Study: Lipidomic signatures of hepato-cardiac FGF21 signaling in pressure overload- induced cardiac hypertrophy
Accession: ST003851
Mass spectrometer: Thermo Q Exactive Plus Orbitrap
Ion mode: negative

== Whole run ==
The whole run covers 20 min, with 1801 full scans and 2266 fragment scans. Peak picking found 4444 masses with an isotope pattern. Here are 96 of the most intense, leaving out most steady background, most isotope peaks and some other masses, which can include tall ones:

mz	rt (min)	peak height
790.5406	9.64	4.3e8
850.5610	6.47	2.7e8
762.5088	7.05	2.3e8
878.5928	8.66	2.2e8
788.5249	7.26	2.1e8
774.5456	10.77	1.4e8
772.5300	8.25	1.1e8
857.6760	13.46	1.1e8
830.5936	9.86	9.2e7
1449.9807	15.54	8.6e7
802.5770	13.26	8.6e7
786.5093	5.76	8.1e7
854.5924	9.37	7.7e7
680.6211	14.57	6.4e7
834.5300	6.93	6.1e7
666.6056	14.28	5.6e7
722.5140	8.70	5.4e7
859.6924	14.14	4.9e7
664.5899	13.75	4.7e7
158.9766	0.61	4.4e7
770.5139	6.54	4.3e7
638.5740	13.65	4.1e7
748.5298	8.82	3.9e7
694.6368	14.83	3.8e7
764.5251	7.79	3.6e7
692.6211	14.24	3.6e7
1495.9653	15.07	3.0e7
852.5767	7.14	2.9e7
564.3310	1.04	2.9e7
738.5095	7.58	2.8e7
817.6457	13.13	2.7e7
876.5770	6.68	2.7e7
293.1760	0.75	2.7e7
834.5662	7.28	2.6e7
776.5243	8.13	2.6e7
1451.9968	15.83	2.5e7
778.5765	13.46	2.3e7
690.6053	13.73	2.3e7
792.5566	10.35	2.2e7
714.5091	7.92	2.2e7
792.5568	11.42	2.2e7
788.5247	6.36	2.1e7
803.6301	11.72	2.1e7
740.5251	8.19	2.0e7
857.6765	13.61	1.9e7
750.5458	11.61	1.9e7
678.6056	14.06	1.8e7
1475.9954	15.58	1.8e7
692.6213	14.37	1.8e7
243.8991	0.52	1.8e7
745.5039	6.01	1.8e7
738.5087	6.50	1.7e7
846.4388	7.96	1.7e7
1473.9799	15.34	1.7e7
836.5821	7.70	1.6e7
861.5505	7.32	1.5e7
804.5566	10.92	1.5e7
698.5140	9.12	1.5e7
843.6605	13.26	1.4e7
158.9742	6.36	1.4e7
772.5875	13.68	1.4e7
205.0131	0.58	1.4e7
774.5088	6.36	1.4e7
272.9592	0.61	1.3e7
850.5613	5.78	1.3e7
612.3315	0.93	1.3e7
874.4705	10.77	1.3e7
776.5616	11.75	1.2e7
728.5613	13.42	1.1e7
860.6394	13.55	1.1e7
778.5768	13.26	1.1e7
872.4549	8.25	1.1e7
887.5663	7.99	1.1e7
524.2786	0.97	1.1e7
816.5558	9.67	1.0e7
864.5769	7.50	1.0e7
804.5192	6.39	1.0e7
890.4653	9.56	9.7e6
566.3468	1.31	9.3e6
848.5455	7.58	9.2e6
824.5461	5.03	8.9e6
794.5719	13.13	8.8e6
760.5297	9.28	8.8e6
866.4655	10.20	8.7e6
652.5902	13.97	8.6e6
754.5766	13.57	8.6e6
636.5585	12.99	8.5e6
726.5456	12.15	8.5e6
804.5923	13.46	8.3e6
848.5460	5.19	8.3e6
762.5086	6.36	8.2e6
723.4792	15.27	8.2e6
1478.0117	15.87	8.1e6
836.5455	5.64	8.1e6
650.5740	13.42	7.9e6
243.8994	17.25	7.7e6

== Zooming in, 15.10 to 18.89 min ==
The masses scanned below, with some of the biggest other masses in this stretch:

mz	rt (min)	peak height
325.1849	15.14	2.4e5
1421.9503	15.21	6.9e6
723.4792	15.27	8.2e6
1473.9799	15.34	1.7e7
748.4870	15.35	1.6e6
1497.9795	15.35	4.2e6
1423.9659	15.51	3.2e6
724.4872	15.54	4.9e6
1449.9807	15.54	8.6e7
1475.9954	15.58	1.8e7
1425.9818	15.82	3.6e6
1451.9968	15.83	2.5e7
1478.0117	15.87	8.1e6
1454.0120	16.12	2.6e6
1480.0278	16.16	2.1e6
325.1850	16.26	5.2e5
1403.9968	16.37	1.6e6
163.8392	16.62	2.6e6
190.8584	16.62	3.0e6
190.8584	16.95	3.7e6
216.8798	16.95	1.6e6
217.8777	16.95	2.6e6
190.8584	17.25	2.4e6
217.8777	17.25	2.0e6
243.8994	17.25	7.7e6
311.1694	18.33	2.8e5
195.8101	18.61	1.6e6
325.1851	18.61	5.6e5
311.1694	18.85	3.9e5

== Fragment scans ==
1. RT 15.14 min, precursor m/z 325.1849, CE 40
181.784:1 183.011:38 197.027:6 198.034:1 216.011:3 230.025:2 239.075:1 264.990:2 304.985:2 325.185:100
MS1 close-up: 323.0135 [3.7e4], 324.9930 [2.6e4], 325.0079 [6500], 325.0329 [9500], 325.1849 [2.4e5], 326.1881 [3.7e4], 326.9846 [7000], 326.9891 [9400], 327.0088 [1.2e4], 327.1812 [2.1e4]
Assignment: Ion C18H29O3S-, likely [M-H]- of C18H30O3S; structure open.
Annotated peaks:
- m/z 325.185 precursor
- m/z 197.027 C9H9O3S-
- m/z 183.011 C8H7O3S-
Possible structures for C18H30O3S [M-H]- (probability):
- 4-dodecan-3-ylbenzenesulfonic acid, CCCCCCCCCC(CC)c1ccc(S(=O)(=O)O)cc1 14%
- 4-dodecan-6-ylbenzenesulfonic acid, CCCCCCC(CCCCC)c1ccc(S(=O)(=O)O)cc1 7%
- 3-dodecan-3-ylbenzenesulfonic acid, CCCCCCCCCC(CC)c1cccc(S(=O)(=O)O)c1 5%
- 4-dodecan-2-ylbenzenesulfonic acid, CCCCCCCCCCC(C)c1ccc(S(=O)(=O)O)cc1 5%
- something else 69%

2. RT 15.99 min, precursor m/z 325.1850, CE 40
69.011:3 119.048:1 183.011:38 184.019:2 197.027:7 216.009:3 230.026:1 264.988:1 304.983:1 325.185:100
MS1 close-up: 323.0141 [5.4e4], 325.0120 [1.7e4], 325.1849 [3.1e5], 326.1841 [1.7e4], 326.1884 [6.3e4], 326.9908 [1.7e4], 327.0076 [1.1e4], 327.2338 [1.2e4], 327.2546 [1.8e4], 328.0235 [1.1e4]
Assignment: Ion C18H29O3S-, likely [M-H]- of C18H30O3S; structure open.
Annotated peaks:
- m/z 325.185 precursor
- m/z 197.027 C9H9O3S-
- m/z 183.011 C8H7O3S-
Possible structures for C18H30O3S [M-H]- (probability):
- 4-dodecan-3-ylbenzenesulfonic acid, CCCCCCCCCC(CC)c1ccc(S(=O)(=O)O)cc1 14%
- 4-dodecan-6-ylbenzenesulfonic acid, CCCCCCC(CCCCC)c1ccc(S(=O)(=O)O)cc1 7%
- 3-dodecan-3-ylbenzenesulfonic acid, CCCCCCCCCC(CC)c1cccc(S(=O)(=O)O)c1 5%
- 4-dodecan-2-ylbenzenesulfonic acid, CCCCCCCCCCC(C)c1ccc(S(=O)(=O)O)cc1 5%
- something else 69%

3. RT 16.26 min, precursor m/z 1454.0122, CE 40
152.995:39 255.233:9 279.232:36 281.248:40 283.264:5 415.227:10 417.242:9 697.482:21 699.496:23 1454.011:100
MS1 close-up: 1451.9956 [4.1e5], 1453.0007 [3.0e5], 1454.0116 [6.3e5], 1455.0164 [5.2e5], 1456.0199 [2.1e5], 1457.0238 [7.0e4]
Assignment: Tentative composition C81H147O17P2-. The call may need more than this one scan.
Annotated peaks:
- m/z 1454.011 precursor
- m/z 417.242 C28H33O3-
- m/z 415.227 C28H31O3-
- m/z 283.264 C18H35O2-
- m/z 281.248 C18H33O2-
- m/z 279.232 C18H31O2-
- m/z 255.233 C16H31O2-

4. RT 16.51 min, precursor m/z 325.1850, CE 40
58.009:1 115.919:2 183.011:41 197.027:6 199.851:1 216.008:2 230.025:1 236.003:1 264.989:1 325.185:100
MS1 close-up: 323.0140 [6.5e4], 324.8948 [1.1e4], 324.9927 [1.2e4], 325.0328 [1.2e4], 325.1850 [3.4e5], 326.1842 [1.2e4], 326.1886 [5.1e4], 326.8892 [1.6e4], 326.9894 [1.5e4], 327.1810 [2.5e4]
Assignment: Ion C18H29O3S-, likely [M-H]- of C18H30O3S; structure open.
Annotated peaks:
- m/z 325.185 precursor
- m/z 197.027 C9H9O3S-
- m/z 183.011 C8H7O3S-
Possible structures for C18H30O3S [M-H]- (probability):
- 4-dodecan-3-ylbenzenesulfonic acid, CCCCCCCCCC(CC)c1ccc(S(=O)(=O)O)cc1 17%
- 4-dodecan-6-ylbenzenesulfonic acid, CCCCCCC(CCCCC)c1ccc(S(=O)(=O)O)cc1 7%
- 3-dodecan-3-ylbenzenesulfonic acid, CCCCCCCCCC(CC)c1cccc(S(=O)(=O)O)c1 5%
- 4-dodecan-2-ylbenzenesulfonic acid, CCCCCCCCCCC(C)c1ccc(S(=O)(=O)O)cc1 5%
- something else 66%

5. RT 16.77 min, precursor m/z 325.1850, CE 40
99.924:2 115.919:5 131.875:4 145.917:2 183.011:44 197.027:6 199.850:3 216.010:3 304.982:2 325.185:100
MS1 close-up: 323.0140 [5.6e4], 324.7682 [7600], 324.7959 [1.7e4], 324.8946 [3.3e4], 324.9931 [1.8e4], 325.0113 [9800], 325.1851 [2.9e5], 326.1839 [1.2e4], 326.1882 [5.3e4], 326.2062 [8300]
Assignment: Ion C18H29O3S-, likely [M-H]- of C18H30O3S; structure open.
Annotated peaks:
- m/z 325.185 precursor
- m/z 197.027 C9H9O3S-
- m/z 183.011 C8H7O3S-
Possible structures for C18H30O3S [M-H]- (probability):
- 4-dodecan-3-ylbenzenesulfonic acid, CCCCCCCCCC(CC)c1ccc(S(=O)(=O)O)cc1 17%
- 4-dodecan-6-ylbenzenesulfonic acid, CCCCCCC(CCCCC)c1ccc(S(=O)(=O)O)cc1 7%
- 3-dodecan-3-ylbenzenesulfonic acid, CCCCCCCCCC(CC)c1cccc(S(=O)(=O)O)c1 5%
- 4-dodecan-2-ylbenzenesulfonic acid, CCCCCCCCCCC(C)c1ccc(S(=O)(=O)O)cc1 5%
- something else 66%

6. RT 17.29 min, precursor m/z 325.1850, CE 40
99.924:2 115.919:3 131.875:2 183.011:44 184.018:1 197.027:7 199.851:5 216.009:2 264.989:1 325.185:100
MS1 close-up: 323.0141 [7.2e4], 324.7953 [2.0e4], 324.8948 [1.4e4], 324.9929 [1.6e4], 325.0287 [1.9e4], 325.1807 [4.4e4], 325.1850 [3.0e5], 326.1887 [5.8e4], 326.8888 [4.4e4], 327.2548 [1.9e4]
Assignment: Ion C18H29O3S-, likely [M-H]- of C18H30O3S; structure open.
Annotated peaks:
- m/z 325.185 precursor
- m/z 197.027 C9H9O3S-
- m/z 183.011 C8H7O3S-
Possible structures for C18H30O3S [M-H]- (probability):
- 4-dodecan-3-ylbenzenesulfonic acid, CCCCCCCCCC(CC)c1ccc(S(=O)(=O)O)cc1 17%
- 4-dodecan-6-ylbenzenesulfonic acid, CCCCCCC(CCCCC)c1ccc(S(=O)(=O)O)cc1 7%
- 3-dodecan-3-ylbenzenesulfonic acid, CCCCCCCCCC(CC)c1cccc(S(=O)(=O)O)c1 5%
- 4-dodecan-2-ylbenzenesulfonic acid, CCCCCCCCCCC(C)c1ccc(S(=O)(=O)O)cc1 5%
- something else 66%

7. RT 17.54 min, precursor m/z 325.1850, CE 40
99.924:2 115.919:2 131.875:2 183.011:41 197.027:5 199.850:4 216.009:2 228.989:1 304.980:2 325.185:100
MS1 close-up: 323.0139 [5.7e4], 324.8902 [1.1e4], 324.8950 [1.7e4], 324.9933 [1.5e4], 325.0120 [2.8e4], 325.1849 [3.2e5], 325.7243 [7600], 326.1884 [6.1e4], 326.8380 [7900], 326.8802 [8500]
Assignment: Ion C18H29O3S-, likely [M-H]- of C18H30O3S; structure open. Likely class: Benzene and substituted derivatives.
Annotated peaks:
- m/z 325.185 precursor
- m/z 197.027 C9H9O3S-
- m/z 183.011 C8H7O3S-
Possible structures for C18H30O3S [M-H]- (probability):
- 4-dodecan-3-ylbenzenesulfonic acid, CCCCCCCCCC(CC)c1ccc(S(=O)(=O)O)cc1 17%
- 4-dodecan-6-ylbenzenesulfonic acid, CCCCCCC(CCCCC)c1ccc(S(=O)(=O)O)cc1 7%
- 3-dodecan-3-ylbenzenesulfonic acid, CCCCCCCCCC(CC)c1cccc(S(=O)(=O)O)c1 5%
- 4-dodecan-2-ylbenzenesulfonic acid, CCCCCCCCCCC(C)c1ccc(S(=O)(=O)O)cc1 5%
- something else 66%

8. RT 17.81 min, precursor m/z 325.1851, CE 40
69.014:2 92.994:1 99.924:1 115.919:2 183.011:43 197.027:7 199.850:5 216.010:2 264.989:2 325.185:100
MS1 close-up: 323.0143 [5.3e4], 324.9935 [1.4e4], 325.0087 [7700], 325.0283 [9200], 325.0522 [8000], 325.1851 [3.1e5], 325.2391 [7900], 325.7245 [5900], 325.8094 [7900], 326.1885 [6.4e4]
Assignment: Ion C18H29O3S-, likely [M-H]- of C18H30O3S; structure open.
Annotated peaks:
- m/z 325.185 precursor
- m/z 197.027 C9H9O3S-
- m/z 183.011 C8H7O3S-
Possible structures for C18H30O3S [M-H]- (probability):
- 4-dodecan-3-ylbenzenesulfonic acid, CCCCCCCCCC(CC)c1ccc(S(=O)(=O)O)cc1 17%
- 4-dodecan-6-ylbenzenesulfonic acid, CCCCCCC(CCCCC)c1ccc(S(=O)(=O)O)cc1 7%
- 3-dodecan-3-ylbenzenesulfonic acid, CCCCCCCCCC(CC)c1cccc(S(=O)(=O)O)c1 5%
- 4-dodecan-2-ylbenzenesulfonic acid, CCCCCCCCCCC(C)c1ccc(S(=O)(=O)O)cc1 5%
- something else 66%

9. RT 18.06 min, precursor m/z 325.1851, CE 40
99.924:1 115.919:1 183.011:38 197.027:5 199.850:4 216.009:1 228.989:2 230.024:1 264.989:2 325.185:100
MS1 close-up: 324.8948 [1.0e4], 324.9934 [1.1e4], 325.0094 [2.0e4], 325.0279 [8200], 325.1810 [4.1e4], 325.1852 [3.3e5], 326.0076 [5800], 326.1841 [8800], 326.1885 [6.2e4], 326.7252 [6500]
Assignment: Ion C18H29O3S-, likely [M-H]- of C18H30O3S; structure open. Likely class: Benzene and substituted derivatives.
Annotated peaks:
- m/z 325.185 precursor
- m/z 197.027 C9H9O3S-
- m/z 183.011 C8H7O3S-
Possible structures for C18H30O3S [M-H]- (probability):
- 4-dodecan-3-ylbenzenesulfonic acid, CCCCCCCCCC(CC)c1ccc(S(=O)(=O)O)cc1 17%
- 4-dodecan-6-ylbenzenesulfonic acid, CCCCCCC(CCCCC)c1ccc(S(=O)(=O)O)cc1 7%
- 3-dodecan-3-ylbenzenesulfonic acid, CCCCCCCCCC(CC)c1cccc(S(=O)(=O)O)c1 5%
- 4-dodecan-2-ylbenzenesulfonic acid, CCCCCCCCCCC(C)c1ccc(S(=O)(=O)O)cc1 5%
- something else 66%

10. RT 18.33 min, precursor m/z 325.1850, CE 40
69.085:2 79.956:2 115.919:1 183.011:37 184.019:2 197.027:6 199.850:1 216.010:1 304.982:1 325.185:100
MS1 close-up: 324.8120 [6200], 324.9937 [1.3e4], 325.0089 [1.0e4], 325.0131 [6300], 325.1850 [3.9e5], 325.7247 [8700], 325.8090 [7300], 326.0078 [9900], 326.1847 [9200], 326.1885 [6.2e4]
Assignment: Ion C18H29O3S-, likely [M-H]- of C18H30O3S; structure open.
Annotated peaks:
- m/z 325.185 precursor
- m/z 197.027 C9H9O3S-
- m/z 183.011 C8H7O3S-
Possible structures for C18H30O3S [M-H]- (probability):
- 4-dodecan-3-ylbenzenesulfonic acid, CCCCCCCCCC(CC)c1ccc(S(=O)(=O)O)cc1 17%
- 4-dodecan-6-ylbenzenesulfonic acid, CCCCCCC(CCCCC)c1ccc(S(=O)(=O)O)cc1 7%
- 3-dodecan-3-ylbenzenesulfonic acid, CCCCCCCCCC(CC)c1cccc(S(=O)(=O)O)c1 5%
- 4-dodecan-2-ylbenzenesulfonic acid, CCCCCCCCCCC(C)c1ccc(S(=O)(=O)O)cc1 5%
- something else 66%

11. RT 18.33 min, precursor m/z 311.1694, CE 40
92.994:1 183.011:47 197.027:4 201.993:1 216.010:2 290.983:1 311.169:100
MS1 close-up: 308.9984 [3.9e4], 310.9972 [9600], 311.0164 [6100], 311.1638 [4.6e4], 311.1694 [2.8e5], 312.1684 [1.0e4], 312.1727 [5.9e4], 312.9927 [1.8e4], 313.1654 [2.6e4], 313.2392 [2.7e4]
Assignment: Ion C17H27O3S-, likely [M-H]- of C17H28O3S; structure open.
Annotated peaks:
- m/z 311.169 precursor
- m/z 197.027 C9H9O3S-
- m/z 183.011 C8H7O3S-
Possible structures for C17H28O3S [M-H]- (probability):
- 4-undecan-3-ylbenzenesulfonic acid, CCCCCCCCC(CC)c1ccc(S(=O)(=O)O)cc1 13%
- 4-undecan-6-ylbenzenesulfonic acid, CCCCCC(CCCCC)c1ccc(S(=O)(=O)O)cc1 11%
- C11-LAS, CCCCCCC(CCCC)c1ccc(S(=O)(=O)O)cc1 7%
- 4-undecan-2-ylbenzenesulfonic acid, CCCCCCCCCC(C)c1ccc(S(=O)(=O)O)cc1 7%
- something else 62%

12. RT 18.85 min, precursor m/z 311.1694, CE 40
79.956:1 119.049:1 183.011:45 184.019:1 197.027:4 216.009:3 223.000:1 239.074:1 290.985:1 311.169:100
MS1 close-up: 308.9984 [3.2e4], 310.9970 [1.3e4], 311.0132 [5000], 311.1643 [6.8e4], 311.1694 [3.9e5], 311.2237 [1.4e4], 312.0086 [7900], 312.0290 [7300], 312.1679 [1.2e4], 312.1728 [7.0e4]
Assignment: Ion C17H27O3S-, likely [M-H]- of C17H28O3S; structure open. Likely class: Benzene and substituted derivatives.
Annotated peaks:
- m/z 311.169 precursor
- m/z 197.027 C9H9O3S-
- m/z 183.011 C8H7O3S-
Possible structures for C17H28O3S [M-H]- (probability):
- 4-undecan-3-ylbenzenesulfonic acid, CCCCCCCCC(CC)c1ccc(S(=O)(=O)O)cc1 13%
- 4-undecan-6-ylbenzenesulfonic acid, CCCCCC(CCCCC)c1ccc(S(=O)(=O)O)cc1 11%
- C11-LAS, CCCCCCC(CCCC)c1ccc(S(=O)(=O)O)cc1 7%
- 4-undecan-2-ylbenzenesulfonic acid, CCCCCCCCCC(C)c1ccc(S(=O)(=O)O)cc1 7%
- something else 62%

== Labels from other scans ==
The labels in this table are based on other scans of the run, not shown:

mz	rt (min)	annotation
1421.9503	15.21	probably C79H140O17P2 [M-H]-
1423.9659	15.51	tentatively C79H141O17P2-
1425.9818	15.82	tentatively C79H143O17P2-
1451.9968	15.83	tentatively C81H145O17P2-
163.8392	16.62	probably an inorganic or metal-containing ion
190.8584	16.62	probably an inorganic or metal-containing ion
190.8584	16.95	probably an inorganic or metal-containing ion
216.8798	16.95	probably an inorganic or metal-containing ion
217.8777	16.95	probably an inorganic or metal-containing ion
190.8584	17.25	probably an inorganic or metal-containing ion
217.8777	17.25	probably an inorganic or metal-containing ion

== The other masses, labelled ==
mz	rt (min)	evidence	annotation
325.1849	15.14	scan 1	probably C18H30O3S [M-H]-
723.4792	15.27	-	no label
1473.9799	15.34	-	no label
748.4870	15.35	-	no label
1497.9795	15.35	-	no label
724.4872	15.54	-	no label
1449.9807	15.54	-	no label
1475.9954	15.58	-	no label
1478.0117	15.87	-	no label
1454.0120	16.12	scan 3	tentatively C81H147O17P2-
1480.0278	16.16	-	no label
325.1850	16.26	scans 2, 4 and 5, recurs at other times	probably C18H30O3S [M-H]- (perhaps background, or a peak's tail)
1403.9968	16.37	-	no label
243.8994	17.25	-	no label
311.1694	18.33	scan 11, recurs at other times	probably C17H28O3S [M-H]- (perhaps background, or a peak's tail)
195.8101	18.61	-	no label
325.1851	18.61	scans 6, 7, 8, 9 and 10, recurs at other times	probably C18H30O3S [M-H]- (perhaps background, or a peak's tail)
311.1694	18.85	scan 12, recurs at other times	probably C17H28O3S [M-H]- (perhaps background, or a peak's tail)